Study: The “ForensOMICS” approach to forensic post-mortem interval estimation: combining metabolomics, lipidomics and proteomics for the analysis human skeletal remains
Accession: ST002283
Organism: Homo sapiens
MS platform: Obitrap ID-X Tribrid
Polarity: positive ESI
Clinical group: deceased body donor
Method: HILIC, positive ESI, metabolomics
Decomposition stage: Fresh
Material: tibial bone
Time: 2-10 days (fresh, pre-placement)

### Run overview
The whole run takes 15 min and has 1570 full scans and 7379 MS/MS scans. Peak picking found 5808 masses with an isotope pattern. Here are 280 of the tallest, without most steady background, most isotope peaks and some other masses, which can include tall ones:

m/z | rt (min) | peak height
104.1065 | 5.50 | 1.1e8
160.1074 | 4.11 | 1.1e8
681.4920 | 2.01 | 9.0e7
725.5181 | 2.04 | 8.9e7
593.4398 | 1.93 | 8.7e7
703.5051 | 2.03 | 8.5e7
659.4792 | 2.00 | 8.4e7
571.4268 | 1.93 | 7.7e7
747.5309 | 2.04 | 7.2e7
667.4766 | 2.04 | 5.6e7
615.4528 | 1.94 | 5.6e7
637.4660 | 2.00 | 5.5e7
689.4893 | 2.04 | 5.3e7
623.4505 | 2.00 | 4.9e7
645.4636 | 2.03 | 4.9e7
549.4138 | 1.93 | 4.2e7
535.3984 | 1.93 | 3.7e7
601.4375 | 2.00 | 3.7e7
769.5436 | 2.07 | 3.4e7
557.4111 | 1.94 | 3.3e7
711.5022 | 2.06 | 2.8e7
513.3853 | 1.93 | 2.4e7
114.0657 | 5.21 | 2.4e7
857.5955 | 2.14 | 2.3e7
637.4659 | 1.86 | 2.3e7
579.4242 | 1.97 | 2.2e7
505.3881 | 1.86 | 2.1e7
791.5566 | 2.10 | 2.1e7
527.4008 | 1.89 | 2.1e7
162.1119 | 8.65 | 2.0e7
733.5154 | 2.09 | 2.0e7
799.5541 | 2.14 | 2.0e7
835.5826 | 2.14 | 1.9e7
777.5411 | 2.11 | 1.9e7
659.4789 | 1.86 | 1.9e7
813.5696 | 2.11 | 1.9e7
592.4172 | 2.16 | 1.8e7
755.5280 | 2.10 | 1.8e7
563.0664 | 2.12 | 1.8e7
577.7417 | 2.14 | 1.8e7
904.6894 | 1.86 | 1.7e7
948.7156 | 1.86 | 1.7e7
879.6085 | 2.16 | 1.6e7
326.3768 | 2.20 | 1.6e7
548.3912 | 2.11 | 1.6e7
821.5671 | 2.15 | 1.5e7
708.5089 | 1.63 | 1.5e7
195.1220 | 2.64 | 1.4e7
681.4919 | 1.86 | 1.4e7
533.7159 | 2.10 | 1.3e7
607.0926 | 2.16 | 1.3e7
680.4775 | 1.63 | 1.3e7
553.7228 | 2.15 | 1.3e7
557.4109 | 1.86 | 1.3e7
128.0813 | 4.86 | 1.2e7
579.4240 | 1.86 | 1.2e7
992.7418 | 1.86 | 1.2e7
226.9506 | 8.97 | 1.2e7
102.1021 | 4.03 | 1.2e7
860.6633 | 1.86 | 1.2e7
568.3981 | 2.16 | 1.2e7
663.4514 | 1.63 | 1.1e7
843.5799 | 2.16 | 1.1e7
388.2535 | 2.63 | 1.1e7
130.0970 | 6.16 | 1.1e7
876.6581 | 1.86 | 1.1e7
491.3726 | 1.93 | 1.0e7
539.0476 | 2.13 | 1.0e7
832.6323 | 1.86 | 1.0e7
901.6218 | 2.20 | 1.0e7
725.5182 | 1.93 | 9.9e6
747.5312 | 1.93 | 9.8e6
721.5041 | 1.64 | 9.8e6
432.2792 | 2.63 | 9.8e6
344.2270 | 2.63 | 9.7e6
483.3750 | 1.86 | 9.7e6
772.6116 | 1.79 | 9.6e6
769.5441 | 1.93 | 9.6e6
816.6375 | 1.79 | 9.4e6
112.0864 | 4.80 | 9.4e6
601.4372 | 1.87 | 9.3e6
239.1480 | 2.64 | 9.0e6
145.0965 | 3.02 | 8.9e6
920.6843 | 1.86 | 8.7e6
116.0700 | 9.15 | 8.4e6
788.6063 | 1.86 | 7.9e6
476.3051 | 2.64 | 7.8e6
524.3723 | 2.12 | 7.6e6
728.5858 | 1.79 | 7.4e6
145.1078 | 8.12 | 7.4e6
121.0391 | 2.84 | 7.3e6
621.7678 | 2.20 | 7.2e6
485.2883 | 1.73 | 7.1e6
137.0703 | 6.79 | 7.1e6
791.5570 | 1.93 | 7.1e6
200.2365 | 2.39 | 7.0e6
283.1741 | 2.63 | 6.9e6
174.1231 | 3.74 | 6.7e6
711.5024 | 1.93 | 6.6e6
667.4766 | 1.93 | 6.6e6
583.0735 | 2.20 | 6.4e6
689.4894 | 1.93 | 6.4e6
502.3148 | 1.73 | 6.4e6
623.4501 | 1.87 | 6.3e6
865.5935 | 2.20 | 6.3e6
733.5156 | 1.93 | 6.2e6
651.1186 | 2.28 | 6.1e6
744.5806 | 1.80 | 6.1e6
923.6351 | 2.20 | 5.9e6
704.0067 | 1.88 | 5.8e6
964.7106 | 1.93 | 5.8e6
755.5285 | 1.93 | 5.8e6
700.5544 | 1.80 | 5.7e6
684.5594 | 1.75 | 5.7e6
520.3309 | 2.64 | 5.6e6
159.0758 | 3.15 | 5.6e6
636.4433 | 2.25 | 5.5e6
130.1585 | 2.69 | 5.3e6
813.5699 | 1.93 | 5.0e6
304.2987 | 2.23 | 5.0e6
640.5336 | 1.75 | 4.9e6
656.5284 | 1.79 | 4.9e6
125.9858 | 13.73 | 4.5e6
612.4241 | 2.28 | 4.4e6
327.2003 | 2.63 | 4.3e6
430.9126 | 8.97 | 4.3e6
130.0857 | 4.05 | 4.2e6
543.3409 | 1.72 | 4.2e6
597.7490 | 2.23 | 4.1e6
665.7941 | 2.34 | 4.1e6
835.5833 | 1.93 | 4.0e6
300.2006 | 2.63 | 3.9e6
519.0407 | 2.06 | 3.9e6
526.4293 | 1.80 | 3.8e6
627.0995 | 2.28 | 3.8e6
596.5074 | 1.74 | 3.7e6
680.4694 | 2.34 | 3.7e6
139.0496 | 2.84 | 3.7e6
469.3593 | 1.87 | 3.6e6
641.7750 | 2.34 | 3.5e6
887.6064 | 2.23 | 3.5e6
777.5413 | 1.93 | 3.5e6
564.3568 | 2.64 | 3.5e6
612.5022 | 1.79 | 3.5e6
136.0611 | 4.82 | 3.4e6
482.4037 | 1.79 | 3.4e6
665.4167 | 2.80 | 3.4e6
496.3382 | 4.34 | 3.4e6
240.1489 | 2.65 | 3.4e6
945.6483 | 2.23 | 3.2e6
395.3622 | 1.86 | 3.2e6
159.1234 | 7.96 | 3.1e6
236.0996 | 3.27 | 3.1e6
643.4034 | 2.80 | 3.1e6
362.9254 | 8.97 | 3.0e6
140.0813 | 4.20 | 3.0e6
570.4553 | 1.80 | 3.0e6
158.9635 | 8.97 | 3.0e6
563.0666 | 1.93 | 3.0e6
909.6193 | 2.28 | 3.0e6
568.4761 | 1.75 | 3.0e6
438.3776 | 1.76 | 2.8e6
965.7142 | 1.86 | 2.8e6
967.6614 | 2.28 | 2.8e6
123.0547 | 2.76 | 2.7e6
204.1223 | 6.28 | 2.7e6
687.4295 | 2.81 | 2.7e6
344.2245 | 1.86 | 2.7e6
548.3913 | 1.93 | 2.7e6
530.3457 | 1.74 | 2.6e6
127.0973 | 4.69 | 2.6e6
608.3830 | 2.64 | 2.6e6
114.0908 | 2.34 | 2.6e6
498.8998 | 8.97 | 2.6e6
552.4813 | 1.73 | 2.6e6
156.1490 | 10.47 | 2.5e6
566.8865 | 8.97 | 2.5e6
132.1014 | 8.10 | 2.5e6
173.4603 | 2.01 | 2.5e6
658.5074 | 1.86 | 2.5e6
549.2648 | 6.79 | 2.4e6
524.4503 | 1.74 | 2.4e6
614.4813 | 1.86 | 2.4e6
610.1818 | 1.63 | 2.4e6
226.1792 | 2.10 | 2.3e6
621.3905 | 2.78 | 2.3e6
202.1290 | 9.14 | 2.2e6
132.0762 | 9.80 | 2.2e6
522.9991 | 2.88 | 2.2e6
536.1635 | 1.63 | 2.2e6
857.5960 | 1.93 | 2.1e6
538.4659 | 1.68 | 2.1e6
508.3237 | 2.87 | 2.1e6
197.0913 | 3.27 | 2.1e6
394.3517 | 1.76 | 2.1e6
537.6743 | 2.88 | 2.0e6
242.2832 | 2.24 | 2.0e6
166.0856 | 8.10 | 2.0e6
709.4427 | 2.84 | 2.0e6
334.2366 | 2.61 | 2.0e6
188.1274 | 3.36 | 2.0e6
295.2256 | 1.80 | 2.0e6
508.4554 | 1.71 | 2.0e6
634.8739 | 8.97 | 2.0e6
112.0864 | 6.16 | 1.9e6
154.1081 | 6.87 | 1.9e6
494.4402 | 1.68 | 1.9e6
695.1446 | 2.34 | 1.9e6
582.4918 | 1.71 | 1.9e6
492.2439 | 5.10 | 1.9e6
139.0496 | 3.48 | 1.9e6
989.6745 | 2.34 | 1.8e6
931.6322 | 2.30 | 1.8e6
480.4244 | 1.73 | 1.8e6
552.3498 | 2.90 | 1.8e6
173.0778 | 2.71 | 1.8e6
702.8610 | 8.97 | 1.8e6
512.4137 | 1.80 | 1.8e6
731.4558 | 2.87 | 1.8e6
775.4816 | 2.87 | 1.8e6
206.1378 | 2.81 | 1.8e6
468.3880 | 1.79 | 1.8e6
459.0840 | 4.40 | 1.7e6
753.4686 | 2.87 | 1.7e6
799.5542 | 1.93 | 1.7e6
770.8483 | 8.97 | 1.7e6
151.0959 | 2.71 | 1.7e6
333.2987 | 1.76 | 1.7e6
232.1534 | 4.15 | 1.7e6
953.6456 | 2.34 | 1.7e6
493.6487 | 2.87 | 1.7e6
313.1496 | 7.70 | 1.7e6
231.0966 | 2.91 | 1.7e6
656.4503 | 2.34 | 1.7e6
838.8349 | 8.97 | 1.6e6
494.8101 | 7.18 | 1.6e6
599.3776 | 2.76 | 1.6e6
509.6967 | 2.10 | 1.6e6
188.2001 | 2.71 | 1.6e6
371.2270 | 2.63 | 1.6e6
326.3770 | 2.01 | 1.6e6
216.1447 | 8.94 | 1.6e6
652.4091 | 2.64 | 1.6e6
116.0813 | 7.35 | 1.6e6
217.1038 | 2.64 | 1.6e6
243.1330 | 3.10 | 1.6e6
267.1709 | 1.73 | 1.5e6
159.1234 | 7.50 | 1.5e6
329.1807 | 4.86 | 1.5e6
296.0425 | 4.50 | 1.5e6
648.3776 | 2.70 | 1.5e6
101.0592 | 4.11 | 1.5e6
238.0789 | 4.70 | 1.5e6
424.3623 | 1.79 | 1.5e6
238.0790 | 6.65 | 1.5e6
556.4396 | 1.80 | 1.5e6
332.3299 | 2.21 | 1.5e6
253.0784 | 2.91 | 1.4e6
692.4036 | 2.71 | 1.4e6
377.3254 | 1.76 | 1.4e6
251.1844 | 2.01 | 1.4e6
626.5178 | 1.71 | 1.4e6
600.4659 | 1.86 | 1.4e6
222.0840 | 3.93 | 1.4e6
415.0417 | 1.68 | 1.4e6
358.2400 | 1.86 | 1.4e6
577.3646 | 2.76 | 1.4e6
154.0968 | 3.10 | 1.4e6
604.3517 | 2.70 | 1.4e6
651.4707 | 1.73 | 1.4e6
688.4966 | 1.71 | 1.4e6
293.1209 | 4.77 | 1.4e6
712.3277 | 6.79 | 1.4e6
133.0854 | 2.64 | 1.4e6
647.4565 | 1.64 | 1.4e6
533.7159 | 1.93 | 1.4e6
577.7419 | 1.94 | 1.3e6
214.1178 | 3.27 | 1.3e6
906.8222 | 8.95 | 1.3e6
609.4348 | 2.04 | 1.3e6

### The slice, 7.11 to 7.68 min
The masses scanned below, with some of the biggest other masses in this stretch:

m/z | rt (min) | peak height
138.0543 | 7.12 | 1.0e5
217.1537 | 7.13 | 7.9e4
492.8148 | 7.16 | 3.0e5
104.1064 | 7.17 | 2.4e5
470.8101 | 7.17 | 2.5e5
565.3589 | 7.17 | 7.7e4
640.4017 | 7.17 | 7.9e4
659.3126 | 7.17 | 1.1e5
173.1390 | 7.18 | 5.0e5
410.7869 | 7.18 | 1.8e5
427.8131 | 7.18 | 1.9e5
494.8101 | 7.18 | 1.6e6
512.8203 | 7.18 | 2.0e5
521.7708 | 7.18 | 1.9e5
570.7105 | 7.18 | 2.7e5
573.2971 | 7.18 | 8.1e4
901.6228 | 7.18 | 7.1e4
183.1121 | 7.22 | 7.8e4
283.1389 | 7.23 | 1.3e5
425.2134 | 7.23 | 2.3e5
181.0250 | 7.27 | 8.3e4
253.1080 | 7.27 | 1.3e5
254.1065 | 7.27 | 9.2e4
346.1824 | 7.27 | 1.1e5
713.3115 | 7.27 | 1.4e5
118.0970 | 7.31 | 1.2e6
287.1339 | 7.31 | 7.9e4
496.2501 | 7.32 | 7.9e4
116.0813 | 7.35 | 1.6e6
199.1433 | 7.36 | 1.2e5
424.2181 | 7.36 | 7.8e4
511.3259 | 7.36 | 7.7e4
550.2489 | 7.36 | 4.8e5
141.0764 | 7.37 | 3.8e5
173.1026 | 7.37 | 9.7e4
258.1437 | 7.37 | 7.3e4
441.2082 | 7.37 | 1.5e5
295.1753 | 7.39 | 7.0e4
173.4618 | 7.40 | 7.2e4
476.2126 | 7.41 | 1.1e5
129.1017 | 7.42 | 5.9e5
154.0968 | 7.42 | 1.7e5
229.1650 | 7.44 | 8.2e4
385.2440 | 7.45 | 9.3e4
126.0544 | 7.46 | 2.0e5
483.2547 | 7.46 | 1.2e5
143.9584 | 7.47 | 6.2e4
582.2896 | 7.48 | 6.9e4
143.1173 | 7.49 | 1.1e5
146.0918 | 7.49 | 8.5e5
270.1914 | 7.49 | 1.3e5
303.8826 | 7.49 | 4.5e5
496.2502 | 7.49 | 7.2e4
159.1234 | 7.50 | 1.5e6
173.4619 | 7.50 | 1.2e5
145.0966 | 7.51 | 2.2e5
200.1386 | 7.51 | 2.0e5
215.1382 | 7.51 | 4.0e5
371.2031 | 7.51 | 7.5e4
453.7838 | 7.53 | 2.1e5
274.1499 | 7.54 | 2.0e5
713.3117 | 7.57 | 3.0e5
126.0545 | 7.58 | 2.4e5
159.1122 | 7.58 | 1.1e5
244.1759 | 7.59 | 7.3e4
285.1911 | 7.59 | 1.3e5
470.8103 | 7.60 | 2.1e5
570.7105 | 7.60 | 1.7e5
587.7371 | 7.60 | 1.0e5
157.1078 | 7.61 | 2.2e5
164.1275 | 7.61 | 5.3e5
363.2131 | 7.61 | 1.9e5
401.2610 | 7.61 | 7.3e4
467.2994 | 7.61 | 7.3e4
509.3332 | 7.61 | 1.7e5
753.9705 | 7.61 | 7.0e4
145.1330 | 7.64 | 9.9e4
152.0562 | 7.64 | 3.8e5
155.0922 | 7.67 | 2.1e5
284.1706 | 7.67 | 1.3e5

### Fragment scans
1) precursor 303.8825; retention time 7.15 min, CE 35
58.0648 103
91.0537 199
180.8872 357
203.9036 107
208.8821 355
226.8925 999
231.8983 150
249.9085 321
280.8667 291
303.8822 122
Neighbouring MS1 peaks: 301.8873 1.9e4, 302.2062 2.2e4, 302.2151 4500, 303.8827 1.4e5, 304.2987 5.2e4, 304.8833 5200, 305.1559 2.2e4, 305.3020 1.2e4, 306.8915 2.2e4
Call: Likely inorganic or metal-containing ion. (p = 0.80)

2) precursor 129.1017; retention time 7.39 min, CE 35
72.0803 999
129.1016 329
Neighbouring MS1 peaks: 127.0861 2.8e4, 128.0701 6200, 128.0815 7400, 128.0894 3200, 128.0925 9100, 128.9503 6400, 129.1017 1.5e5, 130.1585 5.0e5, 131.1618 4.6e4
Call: Composition C6H13N2O+; not identified further. (p = 0.98)

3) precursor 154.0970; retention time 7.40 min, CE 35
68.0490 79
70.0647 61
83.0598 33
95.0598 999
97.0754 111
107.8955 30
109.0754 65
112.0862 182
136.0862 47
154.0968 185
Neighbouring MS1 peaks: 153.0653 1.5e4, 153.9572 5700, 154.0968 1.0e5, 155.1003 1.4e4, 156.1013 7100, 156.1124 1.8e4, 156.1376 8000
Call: C7H12N3O+; most likely C7H11N3O as [M+H]+. No structure assigned. (p = 0.82)

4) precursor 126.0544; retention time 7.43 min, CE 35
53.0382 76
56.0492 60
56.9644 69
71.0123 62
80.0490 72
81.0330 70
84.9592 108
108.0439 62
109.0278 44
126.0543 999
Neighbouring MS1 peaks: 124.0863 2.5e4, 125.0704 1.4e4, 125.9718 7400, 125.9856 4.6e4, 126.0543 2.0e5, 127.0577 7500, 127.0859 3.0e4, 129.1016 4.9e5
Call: Mass differences fit NH3 to 109.0278, H2O to 108.0439, CH3NO to 81.0330, CH2O2 to 80.0490. C6H8NO2+; most likely C6H7NO2 as [M+H]+. No structure assigned. (p = 0.79).
Chance of each structure for C6H7NO2 [M+H]+: 0.09 7-methyl-4H-1,4-oxazepin-5-one, CC1=CC(=O)NC=CO1; 0.06 2-methyl-4H-1,4-oxazepin-5-one, CC1=CNC(=O)C=CO1; 0.04 Cc1occc(=O)c1N (in silico); 0.03 2-methyl-1,4-oxazepin-6-ol, CC1=CN=CC(O)=CO1; 0.03 Cc1c(N)occc1=O (in silico); 0.75 something else

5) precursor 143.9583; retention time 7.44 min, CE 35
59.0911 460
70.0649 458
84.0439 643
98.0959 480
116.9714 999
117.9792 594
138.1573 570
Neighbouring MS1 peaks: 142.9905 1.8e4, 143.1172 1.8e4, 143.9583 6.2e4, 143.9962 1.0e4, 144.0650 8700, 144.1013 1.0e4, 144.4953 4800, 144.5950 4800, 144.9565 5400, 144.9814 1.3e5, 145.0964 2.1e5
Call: Likely inorganic or metal-containing ion. A better scan would help confirm this. (p = 0.78)

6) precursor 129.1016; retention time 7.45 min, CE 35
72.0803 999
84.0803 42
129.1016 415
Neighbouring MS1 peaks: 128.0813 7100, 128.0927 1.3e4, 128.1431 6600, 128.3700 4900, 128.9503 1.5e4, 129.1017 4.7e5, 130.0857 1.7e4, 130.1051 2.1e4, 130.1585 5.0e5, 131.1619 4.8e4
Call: C6H13N2O+; most likely C6H12N2O as [M+H]+. No structure assigned. (p = 0.98).
Chance of each structure for C6H12N2O [M+H]+: 0.32 2-amino-1-pyrrolidin-1-ylethanone, NCC(=O)N1CCCC1; 0.68 something else

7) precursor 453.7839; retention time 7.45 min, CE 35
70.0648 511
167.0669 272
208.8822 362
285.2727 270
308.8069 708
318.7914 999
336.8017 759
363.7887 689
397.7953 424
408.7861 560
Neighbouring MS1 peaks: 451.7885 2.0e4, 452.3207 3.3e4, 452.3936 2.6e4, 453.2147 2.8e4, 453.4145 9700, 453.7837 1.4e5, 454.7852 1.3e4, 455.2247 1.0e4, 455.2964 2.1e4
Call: Likely inorganic or metal-containing ion. A better scan would help confirm this. (p = 0.78)

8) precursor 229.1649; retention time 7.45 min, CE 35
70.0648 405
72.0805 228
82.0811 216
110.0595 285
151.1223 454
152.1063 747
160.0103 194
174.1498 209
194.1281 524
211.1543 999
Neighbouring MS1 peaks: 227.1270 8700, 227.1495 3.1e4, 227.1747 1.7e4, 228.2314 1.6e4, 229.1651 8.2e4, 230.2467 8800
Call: Composition C10H21N4O2+; not identified further. (p = 0.98)

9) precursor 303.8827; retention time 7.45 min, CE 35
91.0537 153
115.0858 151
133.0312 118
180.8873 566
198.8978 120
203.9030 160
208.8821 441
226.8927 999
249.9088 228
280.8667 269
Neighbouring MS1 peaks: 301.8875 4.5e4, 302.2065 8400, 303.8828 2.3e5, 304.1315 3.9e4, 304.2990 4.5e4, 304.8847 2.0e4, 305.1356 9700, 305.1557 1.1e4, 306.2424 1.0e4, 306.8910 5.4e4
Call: Likely inorganic or metal-containing ion. (p = 0.80)

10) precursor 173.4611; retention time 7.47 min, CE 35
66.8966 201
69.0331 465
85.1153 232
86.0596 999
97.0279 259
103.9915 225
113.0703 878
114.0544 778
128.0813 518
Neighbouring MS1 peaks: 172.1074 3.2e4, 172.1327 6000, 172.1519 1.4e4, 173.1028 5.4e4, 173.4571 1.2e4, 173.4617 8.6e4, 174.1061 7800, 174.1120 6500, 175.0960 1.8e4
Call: Unassigned.

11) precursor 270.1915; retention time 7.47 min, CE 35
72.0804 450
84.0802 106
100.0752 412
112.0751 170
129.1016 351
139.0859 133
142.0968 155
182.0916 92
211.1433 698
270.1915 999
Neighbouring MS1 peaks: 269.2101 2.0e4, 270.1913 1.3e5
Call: C12H24N5O2+; most likely C12H23N5O2 as [M+H]+. No structure assigned. (p = 0.95).
Chance of each structure for C12H23N5O2 [M+H]+: 0.13 NC(N)=NCCCCC(=O)NCC(=O)N1CCCC1 (in silico); 0.87 something else

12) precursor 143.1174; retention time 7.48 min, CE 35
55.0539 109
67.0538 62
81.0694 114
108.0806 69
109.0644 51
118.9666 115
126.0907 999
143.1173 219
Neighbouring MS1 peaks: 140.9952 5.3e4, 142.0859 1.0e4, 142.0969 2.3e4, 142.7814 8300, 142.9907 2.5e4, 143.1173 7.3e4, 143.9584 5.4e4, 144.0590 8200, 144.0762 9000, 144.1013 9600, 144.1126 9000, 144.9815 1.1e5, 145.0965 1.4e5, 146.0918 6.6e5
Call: Composition C7H15N2O+; not identified further. (p = 1.00)

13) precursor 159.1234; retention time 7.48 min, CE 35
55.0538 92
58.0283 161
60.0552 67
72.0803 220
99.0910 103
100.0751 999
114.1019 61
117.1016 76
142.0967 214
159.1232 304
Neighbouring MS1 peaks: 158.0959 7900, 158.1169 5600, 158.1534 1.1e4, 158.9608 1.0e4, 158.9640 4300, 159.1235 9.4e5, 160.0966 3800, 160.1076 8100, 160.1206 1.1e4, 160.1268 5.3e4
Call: Level 3: related to the [M+H]+ ion of a known compound, CCCCC(=O)NCCCCN=C(N)N, with -C4H8 (-56.0626 Da). Likely C6H14N4O, observed as [M+H]+. The link is tentative.

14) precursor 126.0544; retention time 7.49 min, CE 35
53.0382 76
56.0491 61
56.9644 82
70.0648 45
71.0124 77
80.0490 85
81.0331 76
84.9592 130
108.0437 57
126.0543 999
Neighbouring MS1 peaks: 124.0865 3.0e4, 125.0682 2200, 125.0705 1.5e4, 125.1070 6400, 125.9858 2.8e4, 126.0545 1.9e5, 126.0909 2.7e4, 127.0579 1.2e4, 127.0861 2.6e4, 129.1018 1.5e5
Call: Mass differences fit H2O to 108.0437, CH3NO to 81.0331, CH2O2 to 80.0490. C6H8NO2+; most likely C6H7NO2 as [M+H]+. No structure assigned. (p = 0.76).
Chance of each structure for C6H7NO2 [M+H]+: 0.05 2-methyl-4H-1,4-oxazepin-5-one, CC1=CNC(=O)C=CO1; 0.04 5-hydroxy-2-methyl-3H-pyridin-4-one, CC1=NC=C(O)C(=O)C1; 0.03 5-hydroxy-6-methyl-3H-pyridin-4-one, CC1=C(O)C(=O)CC=N1; 0.88 something else

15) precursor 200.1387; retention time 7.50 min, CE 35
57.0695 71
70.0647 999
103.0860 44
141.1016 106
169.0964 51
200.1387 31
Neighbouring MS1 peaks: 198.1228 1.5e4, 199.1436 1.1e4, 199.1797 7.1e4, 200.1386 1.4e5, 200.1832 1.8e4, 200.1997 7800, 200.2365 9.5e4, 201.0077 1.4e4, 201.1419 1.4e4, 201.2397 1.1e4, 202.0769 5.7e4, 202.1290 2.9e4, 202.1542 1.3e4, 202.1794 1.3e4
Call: Composition C9H18N3O2+; not identified further. (p = 1.00)

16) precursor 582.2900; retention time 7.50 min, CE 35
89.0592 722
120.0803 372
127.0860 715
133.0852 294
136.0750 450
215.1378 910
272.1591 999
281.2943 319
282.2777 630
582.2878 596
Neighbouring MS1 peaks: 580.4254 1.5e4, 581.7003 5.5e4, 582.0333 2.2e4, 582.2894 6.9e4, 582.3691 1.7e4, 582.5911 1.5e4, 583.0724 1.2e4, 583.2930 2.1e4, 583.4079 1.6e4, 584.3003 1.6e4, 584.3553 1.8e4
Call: C30H40N5O7+; most likely C30H39N5O7 as [M+H]+. No structure assigned. (p = 0.96)

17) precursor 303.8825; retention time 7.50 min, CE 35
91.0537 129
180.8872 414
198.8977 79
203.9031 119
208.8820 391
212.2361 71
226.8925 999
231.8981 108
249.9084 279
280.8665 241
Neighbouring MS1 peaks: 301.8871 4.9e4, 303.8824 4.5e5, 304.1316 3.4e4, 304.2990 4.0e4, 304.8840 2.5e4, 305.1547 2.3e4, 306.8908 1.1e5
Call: Likely inorganic or metal-containing ion. (p = 0.80)

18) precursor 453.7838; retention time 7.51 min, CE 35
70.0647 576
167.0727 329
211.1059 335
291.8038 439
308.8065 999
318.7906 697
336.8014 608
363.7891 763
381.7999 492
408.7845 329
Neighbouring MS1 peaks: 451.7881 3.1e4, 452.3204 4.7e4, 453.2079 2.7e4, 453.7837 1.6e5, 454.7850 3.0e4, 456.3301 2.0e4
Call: Likely inorganic or metal-containing ion. A better scan would help confirm this. (p = 0.78)

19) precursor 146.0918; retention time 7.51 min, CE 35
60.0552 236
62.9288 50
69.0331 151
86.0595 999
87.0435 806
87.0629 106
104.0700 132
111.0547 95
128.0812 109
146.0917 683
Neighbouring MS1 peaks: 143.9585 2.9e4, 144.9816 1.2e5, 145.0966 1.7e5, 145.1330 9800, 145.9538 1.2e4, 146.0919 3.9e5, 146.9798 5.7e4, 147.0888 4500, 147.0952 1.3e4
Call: C5H12N3O2+; most likely C5H11N3O2 as [M+H]+. No structure assigned. (p = 0.99).
Chance of each structure for C5H11N3O2 [M+H]+: 0.40 4-guanidinobutanoic acid, NC(N)=NCCCC(=O)O; 0.09 4-(hydrazinylmethylideneamino)butanoic acid, NN=CNCCCC(=O)O; 0.51 something else

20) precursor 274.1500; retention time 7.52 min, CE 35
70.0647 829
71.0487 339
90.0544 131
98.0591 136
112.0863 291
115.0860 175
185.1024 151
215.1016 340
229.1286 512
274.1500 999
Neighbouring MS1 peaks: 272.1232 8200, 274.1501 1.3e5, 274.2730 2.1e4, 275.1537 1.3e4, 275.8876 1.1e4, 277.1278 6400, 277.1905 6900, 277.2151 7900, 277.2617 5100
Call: C10H20N5O4+; most likely C10H19N5O4 as [M+H]+. No structure assigned. (p = 0.98)

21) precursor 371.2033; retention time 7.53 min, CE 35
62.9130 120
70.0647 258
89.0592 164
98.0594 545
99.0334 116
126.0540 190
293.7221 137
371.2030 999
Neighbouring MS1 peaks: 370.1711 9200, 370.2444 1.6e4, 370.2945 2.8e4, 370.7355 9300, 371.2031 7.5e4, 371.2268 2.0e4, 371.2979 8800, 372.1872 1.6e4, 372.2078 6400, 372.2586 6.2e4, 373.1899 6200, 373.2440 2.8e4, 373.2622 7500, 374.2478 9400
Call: Unknown.

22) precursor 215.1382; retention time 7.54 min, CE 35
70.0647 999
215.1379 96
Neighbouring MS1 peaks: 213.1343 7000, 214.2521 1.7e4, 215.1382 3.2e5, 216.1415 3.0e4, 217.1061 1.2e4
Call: Composition C10H19N2O3+; not identified further. (p = 0.94).
Chance of each structure for C10H18N2O3 [M+H]+: 0.14 H-Pro-Val-OH, CC(C)C(NC(=O)C1CCCN1)C(=O)O; 0.86 something else

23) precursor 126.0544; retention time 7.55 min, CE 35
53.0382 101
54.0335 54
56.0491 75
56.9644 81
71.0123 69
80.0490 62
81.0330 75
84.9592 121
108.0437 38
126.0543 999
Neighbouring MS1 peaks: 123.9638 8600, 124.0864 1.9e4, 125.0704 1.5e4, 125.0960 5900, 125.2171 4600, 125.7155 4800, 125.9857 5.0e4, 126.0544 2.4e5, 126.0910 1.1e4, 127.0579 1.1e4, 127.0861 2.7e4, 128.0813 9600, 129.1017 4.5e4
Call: Mass differences fit H2O to 108.0437, CH3NO to 81.0330, CH2O2 to 80.0490. C6H8NO2+; most likely C6H7NO2 as [M+H]+. No structure assigned. (p = 0.79).
Chance of each structure for C6H7NO2 [M+H]+: 0.09 7-methyl-4H-1,4-oxazepin-5-one, CC1=CC(=O)NC=CO1; 0.06 2-methyl-4H-1,4-oxazepin-5-one, CC1=CNC(=O)C=CO1; 0.04 Cc1occc(=O)c1N (in silico); 0.03 2-methyl-1,4-oxazepin-6-ol, CC1=CN=CC(O)=CO1; 0.03 Cc1c(N)occc1=O (in silico); 0.75 something else

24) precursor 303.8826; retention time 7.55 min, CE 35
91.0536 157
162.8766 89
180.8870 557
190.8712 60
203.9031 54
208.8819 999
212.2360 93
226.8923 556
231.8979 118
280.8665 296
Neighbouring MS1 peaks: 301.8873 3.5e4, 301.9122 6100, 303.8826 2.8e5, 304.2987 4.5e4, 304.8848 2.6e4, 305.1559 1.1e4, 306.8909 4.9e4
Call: Likely inorganic or metal-containing ion. (p = 0.80)

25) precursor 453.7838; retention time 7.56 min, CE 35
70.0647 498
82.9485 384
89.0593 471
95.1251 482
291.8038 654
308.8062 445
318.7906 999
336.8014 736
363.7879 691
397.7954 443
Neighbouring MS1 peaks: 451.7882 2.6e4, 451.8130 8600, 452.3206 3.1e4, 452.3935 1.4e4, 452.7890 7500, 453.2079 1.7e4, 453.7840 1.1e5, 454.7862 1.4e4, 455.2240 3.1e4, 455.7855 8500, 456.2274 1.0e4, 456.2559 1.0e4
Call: Likely inorganic or metal-containing ion. (p = 0.65)

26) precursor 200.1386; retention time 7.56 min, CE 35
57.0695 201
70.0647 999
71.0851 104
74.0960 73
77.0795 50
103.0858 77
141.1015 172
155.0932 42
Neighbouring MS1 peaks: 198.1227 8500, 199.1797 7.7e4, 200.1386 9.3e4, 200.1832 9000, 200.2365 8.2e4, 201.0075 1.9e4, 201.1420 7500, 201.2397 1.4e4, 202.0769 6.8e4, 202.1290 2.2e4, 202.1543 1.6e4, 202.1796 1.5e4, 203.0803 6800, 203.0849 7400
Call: C9H18N3O2+; most likely C9H17N3O2 as [M+H]+. No structure assigned. (p = 0.98).
Chance of each structure for C9H17N3O2 [M+H]+: 0.20 CNC(=O)C(C)NC(=O)C1CCCN1 (in silico); 0.80 something else

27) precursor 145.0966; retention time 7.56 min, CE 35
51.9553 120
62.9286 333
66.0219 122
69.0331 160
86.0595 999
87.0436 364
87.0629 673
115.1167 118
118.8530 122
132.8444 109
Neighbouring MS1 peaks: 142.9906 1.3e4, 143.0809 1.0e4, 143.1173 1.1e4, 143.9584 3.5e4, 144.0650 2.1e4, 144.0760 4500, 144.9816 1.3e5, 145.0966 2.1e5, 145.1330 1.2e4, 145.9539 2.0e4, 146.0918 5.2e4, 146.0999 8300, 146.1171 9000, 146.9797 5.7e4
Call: C6H13N2O2+; most likely C6H12N2O2 as [M+H]+. No structure assigned. (p = 0.82)

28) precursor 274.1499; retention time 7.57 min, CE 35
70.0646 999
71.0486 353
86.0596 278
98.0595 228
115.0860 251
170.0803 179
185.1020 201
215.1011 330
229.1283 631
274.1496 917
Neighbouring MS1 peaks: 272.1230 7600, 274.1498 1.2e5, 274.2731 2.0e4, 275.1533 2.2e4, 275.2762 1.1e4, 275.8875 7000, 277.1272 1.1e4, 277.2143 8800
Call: C10H20N5O4+; most likely C10H19N5O4 as [M+H]+. No structure assigned. (p = 0.96)

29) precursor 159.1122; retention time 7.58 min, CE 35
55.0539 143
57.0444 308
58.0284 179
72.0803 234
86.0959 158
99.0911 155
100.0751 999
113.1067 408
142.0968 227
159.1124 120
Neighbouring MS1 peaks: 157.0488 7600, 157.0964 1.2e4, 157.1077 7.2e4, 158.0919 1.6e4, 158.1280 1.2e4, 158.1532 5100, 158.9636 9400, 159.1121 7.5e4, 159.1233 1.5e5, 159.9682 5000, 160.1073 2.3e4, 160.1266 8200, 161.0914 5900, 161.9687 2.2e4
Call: C7H15N2O2+; most likely C7H14N2O2 as [M+H]+. No structure assigned. (p = 0.92)

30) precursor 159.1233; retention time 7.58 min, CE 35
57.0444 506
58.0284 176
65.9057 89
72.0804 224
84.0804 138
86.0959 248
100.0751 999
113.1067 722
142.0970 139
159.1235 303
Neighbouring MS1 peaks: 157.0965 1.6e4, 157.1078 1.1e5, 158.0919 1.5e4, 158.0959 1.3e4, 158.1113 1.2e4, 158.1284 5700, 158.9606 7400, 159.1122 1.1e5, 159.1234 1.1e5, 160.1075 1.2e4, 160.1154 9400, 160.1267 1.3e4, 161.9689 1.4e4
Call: C6H15N4O+; most likely C6H14N4O as [M+H]+. No structure assigned. (p = 0.93)

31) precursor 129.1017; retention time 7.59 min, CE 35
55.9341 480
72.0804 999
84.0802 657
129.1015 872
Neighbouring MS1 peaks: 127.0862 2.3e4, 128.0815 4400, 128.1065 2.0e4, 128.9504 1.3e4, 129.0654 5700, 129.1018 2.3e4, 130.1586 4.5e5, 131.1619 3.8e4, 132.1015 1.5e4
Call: Mass differences fit CH3NO to 84.0802. C6H13N2O+; most likely C6H12N2O as [M+H]+. No structure assigned. (p = 0.81).
Chance of each structure for C6H12N2O [M+H]+: 0.08 5-propylimidazolidin-4-one, CCCC1NCNC1=O; 0.04 2-ethyl-2-methylimidazolidin-4-one, CCC1(C)NCC(=O)N1; 0.88 something else

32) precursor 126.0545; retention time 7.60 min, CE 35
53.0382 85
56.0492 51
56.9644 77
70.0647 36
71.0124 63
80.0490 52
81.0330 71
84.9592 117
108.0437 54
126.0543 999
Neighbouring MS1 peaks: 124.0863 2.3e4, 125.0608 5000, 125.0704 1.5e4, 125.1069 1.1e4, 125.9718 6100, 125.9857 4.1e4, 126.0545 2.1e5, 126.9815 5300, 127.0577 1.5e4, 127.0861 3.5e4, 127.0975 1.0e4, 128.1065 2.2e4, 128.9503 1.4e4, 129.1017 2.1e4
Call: Mass differences fit H2O to 108.0437, CH3NO to 81.0330, CH2O2 to 80.0490. C6H8NO2+; most likely C6H7NO2 as [M+H]+. No structure assigned. (p = 0.76).
Chance of each structure for C6H7NO2 [M+H]+: 0.05 2-methyl-4H-1,4-oxazepin-5-one, CC1=CNC(=O)C=CO1; 0.04 5-hydroxy-2-methyl-3H-pyridin-4-one, CC1=NC=C(O)C(=O)C1; 0.03 5-hydroxy-6-methyl-3H-pyridin-4-one, CC1=C(O)C(=O)CC=N1; 0.88 something else

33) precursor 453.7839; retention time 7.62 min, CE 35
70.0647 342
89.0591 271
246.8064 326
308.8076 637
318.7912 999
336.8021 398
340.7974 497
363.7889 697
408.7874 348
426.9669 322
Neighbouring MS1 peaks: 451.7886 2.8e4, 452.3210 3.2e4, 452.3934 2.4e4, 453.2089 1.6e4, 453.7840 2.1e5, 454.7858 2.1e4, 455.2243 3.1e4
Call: Likely inorganic or metal-containing ion. (p = 0.65)

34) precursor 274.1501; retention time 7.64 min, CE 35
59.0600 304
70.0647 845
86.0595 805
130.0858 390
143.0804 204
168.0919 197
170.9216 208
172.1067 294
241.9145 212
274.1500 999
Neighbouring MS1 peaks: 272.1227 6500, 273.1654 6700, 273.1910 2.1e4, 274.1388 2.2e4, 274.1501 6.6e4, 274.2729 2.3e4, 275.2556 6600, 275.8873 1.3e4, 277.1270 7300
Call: Tentative composition C10H20N5O4+. (p = 0.80)

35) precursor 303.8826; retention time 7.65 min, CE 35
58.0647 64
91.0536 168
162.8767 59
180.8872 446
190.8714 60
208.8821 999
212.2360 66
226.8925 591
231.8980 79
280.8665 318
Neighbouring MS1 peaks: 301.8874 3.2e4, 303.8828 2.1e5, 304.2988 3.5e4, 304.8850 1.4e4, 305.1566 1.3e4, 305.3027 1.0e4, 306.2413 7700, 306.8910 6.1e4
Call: Likely inorganic or metal-containing ion. (p = 0.80)

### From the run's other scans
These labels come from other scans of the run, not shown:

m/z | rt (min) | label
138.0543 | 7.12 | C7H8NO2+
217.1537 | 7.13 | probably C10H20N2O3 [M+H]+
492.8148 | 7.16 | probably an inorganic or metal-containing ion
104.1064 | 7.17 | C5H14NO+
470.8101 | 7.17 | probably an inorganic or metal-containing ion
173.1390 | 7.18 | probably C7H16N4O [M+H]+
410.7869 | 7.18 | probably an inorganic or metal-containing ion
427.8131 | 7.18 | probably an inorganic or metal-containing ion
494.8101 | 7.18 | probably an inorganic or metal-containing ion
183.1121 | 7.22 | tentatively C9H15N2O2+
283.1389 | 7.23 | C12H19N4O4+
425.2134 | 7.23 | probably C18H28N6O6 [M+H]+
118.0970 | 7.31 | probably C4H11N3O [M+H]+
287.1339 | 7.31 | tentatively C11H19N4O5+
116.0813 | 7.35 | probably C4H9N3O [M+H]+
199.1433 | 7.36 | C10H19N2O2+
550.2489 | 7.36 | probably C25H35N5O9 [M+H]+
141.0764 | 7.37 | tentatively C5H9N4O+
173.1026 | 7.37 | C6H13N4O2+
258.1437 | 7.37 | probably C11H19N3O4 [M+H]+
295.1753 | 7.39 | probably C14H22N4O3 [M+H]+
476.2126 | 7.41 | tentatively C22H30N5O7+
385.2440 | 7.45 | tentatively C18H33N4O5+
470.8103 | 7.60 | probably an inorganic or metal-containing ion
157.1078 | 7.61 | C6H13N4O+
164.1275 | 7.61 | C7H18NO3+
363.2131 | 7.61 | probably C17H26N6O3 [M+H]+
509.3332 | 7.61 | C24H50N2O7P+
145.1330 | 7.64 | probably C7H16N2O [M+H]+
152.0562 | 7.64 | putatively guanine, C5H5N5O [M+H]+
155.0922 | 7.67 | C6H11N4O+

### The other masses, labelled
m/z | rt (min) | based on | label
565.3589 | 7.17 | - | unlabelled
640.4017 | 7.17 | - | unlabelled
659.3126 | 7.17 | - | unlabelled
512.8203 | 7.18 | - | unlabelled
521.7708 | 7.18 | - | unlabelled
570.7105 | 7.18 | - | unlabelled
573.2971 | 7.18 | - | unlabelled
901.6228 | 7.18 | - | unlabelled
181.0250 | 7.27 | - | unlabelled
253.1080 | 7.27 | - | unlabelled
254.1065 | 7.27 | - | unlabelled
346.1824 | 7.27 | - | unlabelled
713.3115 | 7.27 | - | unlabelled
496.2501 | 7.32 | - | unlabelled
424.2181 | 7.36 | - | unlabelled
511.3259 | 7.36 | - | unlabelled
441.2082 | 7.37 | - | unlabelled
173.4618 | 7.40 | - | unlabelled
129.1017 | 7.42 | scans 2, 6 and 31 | probably C6H12N2O [M+H]+
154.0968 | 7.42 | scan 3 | probably C7H11N3O [M+H]+
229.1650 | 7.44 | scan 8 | C10H21N4O2+
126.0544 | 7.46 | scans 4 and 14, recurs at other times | probably C6H7NO2 [M+H]+ (perhaps background, or a peak's tail)
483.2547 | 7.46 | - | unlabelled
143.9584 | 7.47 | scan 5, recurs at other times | probably an inorganic or metal-containing ion (perhaps background, or a peak's tail)
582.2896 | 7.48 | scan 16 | probably C30H39N5O7 [M+H]+
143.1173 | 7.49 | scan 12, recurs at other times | C7H15N2O+ (perhaps background, or a peak's tail)
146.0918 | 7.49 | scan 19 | probably C5H11N3O2 [M+H]+
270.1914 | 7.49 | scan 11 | probably C12H23N5O2 [M+H]+
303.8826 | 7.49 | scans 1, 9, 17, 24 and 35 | probably an inorganic or metal-containing ion
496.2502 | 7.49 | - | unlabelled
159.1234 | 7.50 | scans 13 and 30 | probably C6H14N4O [M+H]+
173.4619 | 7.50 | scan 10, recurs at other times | unlabelled (perhaps background, or a peak's tail)
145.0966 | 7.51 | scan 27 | probably C6H12N2O2 [M+H]+
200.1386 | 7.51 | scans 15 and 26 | probably C9H17N3O2 [M+H]+
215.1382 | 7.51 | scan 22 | C10H19N2O3+
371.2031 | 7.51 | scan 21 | unlabelled
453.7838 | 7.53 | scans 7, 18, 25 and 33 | probably an inorganic or metal-containing ion
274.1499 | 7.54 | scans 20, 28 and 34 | probably C10H19N5O4 [M+H]+
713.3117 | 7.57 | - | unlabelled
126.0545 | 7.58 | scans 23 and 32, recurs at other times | probably C6H7NO2 [M+H]+ (perhaps background, or a peak's tail)
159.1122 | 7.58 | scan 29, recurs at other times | probably C7H14N2O2 [M+H]+ (perhaps background, or a peak's tail)
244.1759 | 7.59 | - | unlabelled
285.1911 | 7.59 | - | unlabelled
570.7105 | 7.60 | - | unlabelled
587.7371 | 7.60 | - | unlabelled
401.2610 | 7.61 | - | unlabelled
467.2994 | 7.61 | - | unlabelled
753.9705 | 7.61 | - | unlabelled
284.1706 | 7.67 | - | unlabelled